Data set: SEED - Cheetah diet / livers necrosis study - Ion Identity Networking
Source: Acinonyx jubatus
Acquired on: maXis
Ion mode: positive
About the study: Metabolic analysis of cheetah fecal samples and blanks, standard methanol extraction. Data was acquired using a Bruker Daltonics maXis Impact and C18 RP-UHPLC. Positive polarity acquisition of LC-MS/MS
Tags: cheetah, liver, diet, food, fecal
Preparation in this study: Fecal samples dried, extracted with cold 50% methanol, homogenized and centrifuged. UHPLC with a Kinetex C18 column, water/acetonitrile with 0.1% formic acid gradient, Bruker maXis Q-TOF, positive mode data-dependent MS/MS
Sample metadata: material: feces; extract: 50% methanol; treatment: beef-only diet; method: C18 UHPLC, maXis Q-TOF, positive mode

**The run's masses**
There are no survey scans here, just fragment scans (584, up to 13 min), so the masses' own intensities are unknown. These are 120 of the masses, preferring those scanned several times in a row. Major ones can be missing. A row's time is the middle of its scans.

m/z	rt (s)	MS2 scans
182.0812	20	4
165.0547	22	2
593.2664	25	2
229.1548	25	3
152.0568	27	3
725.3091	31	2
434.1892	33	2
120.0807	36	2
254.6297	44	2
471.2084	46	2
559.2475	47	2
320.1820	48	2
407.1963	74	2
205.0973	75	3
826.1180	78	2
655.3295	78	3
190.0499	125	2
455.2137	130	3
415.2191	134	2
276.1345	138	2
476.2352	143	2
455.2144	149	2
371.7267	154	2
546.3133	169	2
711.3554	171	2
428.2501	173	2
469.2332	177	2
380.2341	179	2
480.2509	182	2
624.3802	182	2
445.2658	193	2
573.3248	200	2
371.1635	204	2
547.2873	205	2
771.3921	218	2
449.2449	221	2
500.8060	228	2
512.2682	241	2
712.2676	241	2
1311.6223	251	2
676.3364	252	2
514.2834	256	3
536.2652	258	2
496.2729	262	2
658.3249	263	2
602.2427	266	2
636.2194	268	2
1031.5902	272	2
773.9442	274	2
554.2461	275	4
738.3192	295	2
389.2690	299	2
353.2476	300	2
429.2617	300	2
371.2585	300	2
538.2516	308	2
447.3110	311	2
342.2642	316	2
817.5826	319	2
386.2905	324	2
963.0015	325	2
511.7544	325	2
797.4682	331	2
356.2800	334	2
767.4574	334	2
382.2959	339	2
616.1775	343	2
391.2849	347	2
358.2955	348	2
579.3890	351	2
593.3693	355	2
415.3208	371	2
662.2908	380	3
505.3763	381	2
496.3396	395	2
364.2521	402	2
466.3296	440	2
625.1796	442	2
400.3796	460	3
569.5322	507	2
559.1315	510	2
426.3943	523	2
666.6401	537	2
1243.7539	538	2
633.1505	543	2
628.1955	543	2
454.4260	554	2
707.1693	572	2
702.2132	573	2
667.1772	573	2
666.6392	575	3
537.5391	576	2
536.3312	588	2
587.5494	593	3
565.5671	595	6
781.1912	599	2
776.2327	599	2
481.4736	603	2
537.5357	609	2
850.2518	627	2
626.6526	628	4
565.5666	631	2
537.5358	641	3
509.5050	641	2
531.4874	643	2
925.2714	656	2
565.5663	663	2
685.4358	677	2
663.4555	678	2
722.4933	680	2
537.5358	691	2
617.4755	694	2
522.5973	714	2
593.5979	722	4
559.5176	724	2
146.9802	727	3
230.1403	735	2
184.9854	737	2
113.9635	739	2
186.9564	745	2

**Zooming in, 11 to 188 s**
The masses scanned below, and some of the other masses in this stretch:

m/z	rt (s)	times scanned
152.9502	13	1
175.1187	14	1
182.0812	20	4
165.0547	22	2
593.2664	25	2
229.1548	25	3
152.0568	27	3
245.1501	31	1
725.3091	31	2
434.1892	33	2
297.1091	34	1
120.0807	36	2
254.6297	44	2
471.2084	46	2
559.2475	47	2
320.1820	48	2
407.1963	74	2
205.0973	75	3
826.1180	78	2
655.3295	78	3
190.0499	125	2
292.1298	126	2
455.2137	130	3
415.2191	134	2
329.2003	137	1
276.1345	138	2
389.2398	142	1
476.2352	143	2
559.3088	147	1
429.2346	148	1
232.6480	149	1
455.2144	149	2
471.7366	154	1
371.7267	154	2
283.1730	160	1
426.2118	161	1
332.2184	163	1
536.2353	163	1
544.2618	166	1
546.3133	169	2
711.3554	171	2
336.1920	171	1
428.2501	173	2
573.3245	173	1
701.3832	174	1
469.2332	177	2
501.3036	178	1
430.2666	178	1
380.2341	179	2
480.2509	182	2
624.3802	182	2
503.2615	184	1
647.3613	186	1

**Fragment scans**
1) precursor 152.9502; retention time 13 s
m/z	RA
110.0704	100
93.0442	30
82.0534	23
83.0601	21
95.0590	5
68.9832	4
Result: No confident match or formula.

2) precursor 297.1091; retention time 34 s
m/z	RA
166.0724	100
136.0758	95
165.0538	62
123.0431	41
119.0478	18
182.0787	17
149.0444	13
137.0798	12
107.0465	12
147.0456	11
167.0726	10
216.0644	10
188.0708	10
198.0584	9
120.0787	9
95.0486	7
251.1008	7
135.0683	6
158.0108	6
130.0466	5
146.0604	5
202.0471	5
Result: Composition C13H17N2O6+; not identified further.
Fragment ions:
95.0486: C6H7O+
123.0431: C7H7O2+
136.0758: C8H10NO+
146.0604: C9H8NO+
149.0444: C5H9O5+
165.0538: C9H9O3+
167.0726: C12H9N+•
188.0708: C11H10NO2+

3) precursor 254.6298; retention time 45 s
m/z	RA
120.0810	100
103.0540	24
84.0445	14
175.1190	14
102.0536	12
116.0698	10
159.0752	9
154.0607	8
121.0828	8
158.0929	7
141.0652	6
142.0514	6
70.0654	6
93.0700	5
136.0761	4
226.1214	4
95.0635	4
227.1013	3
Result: No annotation.

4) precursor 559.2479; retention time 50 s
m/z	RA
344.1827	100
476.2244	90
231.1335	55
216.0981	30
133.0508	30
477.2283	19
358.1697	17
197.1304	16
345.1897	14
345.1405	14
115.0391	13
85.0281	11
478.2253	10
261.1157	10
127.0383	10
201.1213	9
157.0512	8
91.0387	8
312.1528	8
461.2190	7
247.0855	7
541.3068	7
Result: Fragments with one fitting formula: 157.0512 C8H5N4+, 133.0508 C6H5N4+, 115.0391 C5H7O3+, 91.0387 C3H7O3+, 85.0281 C4H5O2+.

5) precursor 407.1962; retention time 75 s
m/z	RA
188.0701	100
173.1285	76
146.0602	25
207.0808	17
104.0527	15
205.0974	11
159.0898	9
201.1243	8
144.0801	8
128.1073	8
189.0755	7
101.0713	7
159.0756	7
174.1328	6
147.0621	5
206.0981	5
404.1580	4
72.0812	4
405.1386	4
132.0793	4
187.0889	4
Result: Tentative composition C24H27N2O4+.
Fragment ions:
101.0713: C4H9N2O+
128.1073: C7H14NO+
144.0801: C10H10N+
146.0602: C9H8NO+
159.0756: C6H11N2O3+
173.1285: C8H17N2O2+
188.0701: C11H10NO2+
201.1243: C9H17N2O3+
205.0974: C11H13N2O2+
207.0808: C15H11O+

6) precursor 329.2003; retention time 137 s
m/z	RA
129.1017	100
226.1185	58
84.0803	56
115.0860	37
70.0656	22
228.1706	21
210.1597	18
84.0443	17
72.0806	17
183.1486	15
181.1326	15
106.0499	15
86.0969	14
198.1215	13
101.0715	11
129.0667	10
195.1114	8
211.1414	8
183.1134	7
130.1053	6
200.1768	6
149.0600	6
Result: Fragments with one fitting formula: 106.0499 C3H8NO3+, 101.0715 C4H9N2O+, 86.0969 C5H12N+, 84.0803 C5H10N+, 84.0443 C4H6NO+, 72.0806 C4H10N+, 70.0656 C4H8N+.

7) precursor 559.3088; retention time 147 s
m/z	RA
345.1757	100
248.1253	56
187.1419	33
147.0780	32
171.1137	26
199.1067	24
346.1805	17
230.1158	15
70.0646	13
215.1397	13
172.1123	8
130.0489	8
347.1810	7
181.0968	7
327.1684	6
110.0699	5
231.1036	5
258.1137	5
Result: Ion C24H43N6O9+, likely [M+H]+ of C24H42N6O9; structure open.
Fragment ions:
70.0646: C4H8N+
171.1137: C8H15N2O2+
172.1123: C12H14N+
181.0968: C9H13N2O2+
199.1067: C7H13N5O2+•
215.1397: C10H19N2O3+
345.1757: C14H25N4O6+
Structure candidates for C24H42N6O9 [M+H]+, most likely first:
CCC(C)C(NC(=O)C(N)C(C)O)C(=O)N1CCCC1C(=O)NC(C(=O)NC(CCC(N)=O)C(=O)O)C(C)O (in silico), p=0.11
CC(C)CC(N)C(=O)NC(C(=O)N1CCCC1C(=O)NC(CCC(N)=O)C(=O)NC(C(=O)O)C(C)O)C(C)O (in silico), p=0.04
none of these, p=0.85

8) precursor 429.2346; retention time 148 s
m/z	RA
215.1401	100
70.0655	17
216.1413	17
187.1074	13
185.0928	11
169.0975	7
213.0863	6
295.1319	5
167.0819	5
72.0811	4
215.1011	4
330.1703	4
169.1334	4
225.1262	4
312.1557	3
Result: Ion C19H33N4O7+, likely [M+H]+ of C19H32N4O7; structure open.

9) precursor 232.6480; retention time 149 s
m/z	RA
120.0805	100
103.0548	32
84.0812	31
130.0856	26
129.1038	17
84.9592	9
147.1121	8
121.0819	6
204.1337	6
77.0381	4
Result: No confident match or formula.

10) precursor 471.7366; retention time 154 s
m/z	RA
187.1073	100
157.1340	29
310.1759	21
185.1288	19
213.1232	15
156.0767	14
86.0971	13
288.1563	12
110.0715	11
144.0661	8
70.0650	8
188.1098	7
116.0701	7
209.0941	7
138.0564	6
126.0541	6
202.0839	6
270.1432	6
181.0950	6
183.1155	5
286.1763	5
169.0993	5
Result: Fragments with one fitting formula: 157.1340 C8H17N2O+, 156.0767 C6H10N3O2+, 144.0661 C6H10NO3+, 116.0701 C5H10NO2+, 110.0715 C5H8N3+, 70.0650 C4H8N+.

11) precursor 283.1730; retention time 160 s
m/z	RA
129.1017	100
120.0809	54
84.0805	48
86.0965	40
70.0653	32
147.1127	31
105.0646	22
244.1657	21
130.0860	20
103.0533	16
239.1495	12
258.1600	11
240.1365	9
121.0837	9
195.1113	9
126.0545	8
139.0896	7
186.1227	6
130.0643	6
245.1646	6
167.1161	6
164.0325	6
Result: Fragments with one fitting formula: 147.1127 C6H15N2O2+, 130.0860 C6H12NO2+, 86.0965 C5H12N+, 84.0805 C5H10N+, 70.0653 C4H8N+.

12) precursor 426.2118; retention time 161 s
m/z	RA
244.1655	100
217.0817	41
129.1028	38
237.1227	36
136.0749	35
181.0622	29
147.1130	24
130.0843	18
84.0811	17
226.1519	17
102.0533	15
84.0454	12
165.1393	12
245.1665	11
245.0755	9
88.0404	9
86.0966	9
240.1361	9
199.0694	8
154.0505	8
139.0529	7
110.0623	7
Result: Fragments with one fitting formula: 147.1130 C6H15N2O2+, 129.1028 C6H13N2O+, 86.0966 C5H12N+, 84.0811 C5H10N+.

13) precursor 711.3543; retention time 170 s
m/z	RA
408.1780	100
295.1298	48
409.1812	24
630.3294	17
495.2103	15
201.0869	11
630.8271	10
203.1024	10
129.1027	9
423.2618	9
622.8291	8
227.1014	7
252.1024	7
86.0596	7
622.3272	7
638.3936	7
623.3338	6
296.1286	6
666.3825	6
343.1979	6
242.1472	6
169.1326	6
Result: Fragments with one fitting formula: 129.1027 C6H13N2O+, 86.0596 C4H8NO+.

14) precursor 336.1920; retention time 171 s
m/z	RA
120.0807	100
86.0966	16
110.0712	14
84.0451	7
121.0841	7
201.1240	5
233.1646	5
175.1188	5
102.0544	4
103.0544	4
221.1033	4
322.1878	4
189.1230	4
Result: Ion C17H26N3O4+, likely [M+H]+ of C17H25N3O4; structure open.
Fragment ions:
84.0451: C4H6NO+
86.0966: C5H12N+
102.0544: C4H8NO2+
103.0544: C8H7+
110.0712: C5H8N3+
120.0807: C8H10N+
201.1240: C9H17N2O3+
233.1646: C14H21N2O+
Structure candidates for C17H25N3O4 [M+H]+, most likely first:
Phe-Leu-Gly, CC(C)CC(NC(=O)C(N)Cc1ccccc1)C(=O)NCC(=O)O, p=0.11
Phe-Ile-Gly, CCC(C)C(NC(=O)C(N)Cc1ccccc1)C(=O)NCC(=O)O, p=0.10
none of these, p=0.79

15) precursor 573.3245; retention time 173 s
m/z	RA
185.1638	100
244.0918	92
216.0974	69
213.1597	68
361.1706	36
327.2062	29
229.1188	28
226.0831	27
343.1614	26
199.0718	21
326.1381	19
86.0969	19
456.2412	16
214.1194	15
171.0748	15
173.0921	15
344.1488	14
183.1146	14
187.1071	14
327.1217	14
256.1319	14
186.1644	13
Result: Tentative composition C25H45N6O9+.
Fragment ions:
86.0969: C5H12N+
171.0748: C5H9N5O2+•
173.0921: C7H13N2O3+
187.1071: C8H15N2O3+
213.1597: C11H21N2O2+
214.1194: C9H16N3O3+
216.0974: C8H14N3O4+
226.0831: C9H12N3O4+
244.0918: C7H12N6O4+•
256.1319: C14H16N4O+•
343.1614: C14H23N4O6+
361.1706: C14H25N4O7+

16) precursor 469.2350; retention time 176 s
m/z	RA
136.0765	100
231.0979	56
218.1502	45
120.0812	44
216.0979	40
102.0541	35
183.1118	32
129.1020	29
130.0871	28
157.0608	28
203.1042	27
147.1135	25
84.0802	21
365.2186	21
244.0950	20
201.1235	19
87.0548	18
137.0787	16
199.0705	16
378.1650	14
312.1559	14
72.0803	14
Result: Fragments with one fitting formula: 157.0608 C6H9N2O3+, 129.1020 C6H13N2O+, 120.0812 C8H10N+, 87.0548 C3H7N2O+, 84.0802 C5H10N+, 72.0803 C4H10N+.

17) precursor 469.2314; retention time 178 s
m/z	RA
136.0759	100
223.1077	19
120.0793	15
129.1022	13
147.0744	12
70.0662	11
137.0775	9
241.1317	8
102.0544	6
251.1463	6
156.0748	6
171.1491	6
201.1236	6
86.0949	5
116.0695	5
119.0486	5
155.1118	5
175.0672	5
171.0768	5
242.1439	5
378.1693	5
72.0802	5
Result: Ion C21H33N4O8+, likely [M+H]+ of C21H32N4O8; structure open. This scan alone may not settle the call.
Fragment ions:
72.0802: C4H10N+
102.0544: C4H8NO2+
119.0486: C8H7O+
129.1022: C6H13N2O+
136.0759: C8H10NO+
171.0768: C7H11N2O3+
171.1491: C9H19N2O+
201.1236: C9H17N2O3+
223.1077: C11H15N2O3+

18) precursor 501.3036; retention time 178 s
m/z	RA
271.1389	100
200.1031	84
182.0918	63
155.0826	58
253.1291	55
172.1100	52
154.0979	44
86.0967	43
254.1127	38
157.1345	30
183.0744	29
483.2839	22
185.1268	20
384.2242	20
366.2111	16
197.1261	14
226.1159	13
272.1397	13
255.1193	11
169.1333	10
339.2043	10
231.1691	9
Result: Ion C22H41N6O7+, likely [M+H]+ of C22H40N6O7; structure open.
Fragment ions:
86.0967: C5H12N+
154.0979: C7H12N3O+
157.1345: C8H17N2O+
169.1333: C9H17N2O+
182.0918: C8H12N3O2+
200.1031: C8H14N3O3+
254.1127: C11H16N3O4+
384.2242: C17H30N5O5+

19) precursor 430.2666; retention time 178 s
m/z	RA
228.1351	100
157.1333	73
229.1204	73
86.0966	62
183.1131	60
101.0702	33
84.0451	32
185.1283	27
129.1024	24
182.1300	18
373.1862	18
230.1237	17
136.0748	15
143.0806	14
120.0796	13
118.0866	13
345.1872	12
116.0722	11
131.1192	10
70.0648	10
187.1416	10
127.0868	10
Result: Tentative composition C19H36N5O6+.
Fragment ions:
70.0648: C4H8N+
84.0451: C4H6NO+
86.0966: C5H12N+
101.0702: C4H9N2O+
118.0866: C5H12NO2+
127.0868: C6H11N2O+
129.1024: C6H13N2O+
136.0748: C8H10NO+
143.0806: C6H11N2O2+
157.1333: C8H17N2O+
183.1131: C9H15N2O2+
185.1283: C9H17N2O2+
228.1351: C10H18N3O3+
229.1204: C13H15N3O+•

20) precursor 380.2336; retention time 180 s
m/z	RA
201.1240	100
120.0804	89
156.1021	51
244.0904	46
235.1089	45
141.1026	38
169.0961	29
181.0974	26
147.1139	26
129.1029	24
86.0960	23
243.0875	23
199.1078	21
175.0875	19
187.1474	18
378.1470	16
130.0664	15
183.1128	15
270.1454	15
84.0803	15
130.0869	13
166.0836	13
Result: Fragments with one fitting formula: 156.1021 C8H14NO2+, 141.1026 C7H13N2O+, 120.0804 C8H10N+, 86.0960 C5H12N+, 84.0803 C5H10N+.

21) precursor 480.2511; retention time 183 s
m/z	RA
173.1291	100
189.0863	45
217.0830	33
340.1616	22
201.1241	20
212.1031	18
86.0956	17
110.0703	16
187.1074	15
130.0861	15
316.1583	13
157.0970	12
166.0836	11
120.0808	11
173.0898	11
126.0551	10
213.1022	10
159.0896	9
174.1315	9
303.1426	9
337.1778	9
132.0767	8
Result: Fragments with one fitting formula: 173.1291 C8H17N2O2+, 157.0970 C7H13N2O2+, 130.0861 C6H12NO2+, 126.0551 C6H8NO2+, 120.0808 C8H10N+.

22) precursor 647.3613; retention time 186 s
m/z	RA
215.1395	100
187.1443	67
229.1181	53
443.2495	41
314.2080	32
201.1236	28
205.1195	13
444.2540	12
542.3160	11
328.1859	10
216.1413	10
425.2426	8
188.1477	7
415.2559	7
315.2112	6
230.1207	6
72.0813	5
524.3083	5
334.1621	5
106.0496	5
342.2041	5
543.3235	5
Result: Fragments with one fitting formula: 106.0496 C3H8NO3+, 72.0813 C4H10N+.

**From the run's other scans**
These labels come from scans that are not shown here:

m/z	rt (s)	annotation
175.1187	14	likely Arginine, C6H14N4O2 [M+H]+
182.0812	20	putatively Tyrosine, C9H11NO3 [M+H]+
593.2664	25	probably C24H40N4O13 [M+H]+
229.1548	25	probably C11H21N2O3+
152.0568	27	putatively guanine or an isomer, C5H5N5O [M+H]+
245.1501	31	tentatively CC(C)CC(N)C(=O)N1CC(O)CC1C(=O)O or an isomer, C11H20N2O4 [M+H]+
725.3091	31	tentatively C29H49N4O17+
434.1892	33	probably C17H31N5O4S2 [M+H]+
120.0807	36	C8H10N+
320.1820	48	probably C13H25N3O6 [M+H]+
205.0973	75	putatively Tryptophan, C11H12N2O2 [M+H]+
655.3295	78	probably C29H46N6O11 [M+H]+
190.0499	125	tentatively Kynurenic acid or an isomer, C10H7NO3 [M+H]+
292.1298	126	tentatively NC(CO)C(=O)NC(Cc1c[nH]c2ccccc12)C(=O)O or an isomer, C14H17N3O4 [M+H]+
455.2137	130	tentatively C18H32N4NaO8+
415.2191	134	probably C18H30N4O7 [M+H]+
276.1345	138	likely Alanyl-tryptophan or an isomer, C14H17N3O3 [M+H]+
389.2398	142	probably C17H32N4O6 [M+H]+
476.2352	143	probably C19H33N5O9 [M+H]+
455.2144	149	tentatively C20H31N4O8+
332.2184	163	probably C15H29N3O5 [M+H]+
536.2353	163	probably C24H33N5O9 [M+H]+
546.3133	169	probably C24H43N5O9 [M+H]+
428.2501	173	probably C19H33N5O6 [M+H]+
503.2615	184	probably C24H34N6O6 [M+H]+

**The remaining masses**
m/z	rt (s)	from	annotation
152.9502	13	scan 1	unassigned
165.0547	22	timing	probably [M+H-NH3]+ of the molecule that gives 182.0812 (putatively Tyrosine)
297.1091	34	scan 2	C13H17N2O6+
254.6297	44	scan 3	unassigned
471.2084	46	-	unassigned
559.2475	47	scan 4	unassigned
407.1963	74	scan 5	tentatively C24H27N2O4+
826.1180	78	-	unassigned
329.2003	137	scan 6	unassigned
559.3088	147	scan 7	probably C24H42N6O9 [M+H]+
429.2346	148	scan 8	probably C19H32N4O7 [M+H]+
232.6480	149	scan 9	unassigned
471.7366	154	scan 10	unassigned
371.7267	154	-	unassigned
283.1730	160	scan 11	unassigned
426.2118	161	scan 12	unassigned
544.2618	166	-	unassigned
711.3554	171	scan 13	unassigned
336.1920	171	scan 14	probably C17H25N3O4 [M+H]+
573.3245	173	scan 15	tentatively C25H45N6O9+
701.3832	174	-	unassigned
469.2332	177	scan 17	probably C21H32N4O8 [M+H]+
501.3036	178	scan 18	probably C22H40N6O7 [M+H]+
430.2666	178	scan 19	tentatively C19H36N5O6+
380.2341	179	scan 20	unassigned
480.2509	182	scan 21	unassigned
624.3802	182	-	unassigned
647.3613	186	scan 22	unassigned

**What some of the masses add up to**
- At 20 s, 2 masses probably come from one molecule, putatively Tyrosine (C9H11NO3): 182.0812 [M+H]+ and 165.0547 [M+H-NH3]+.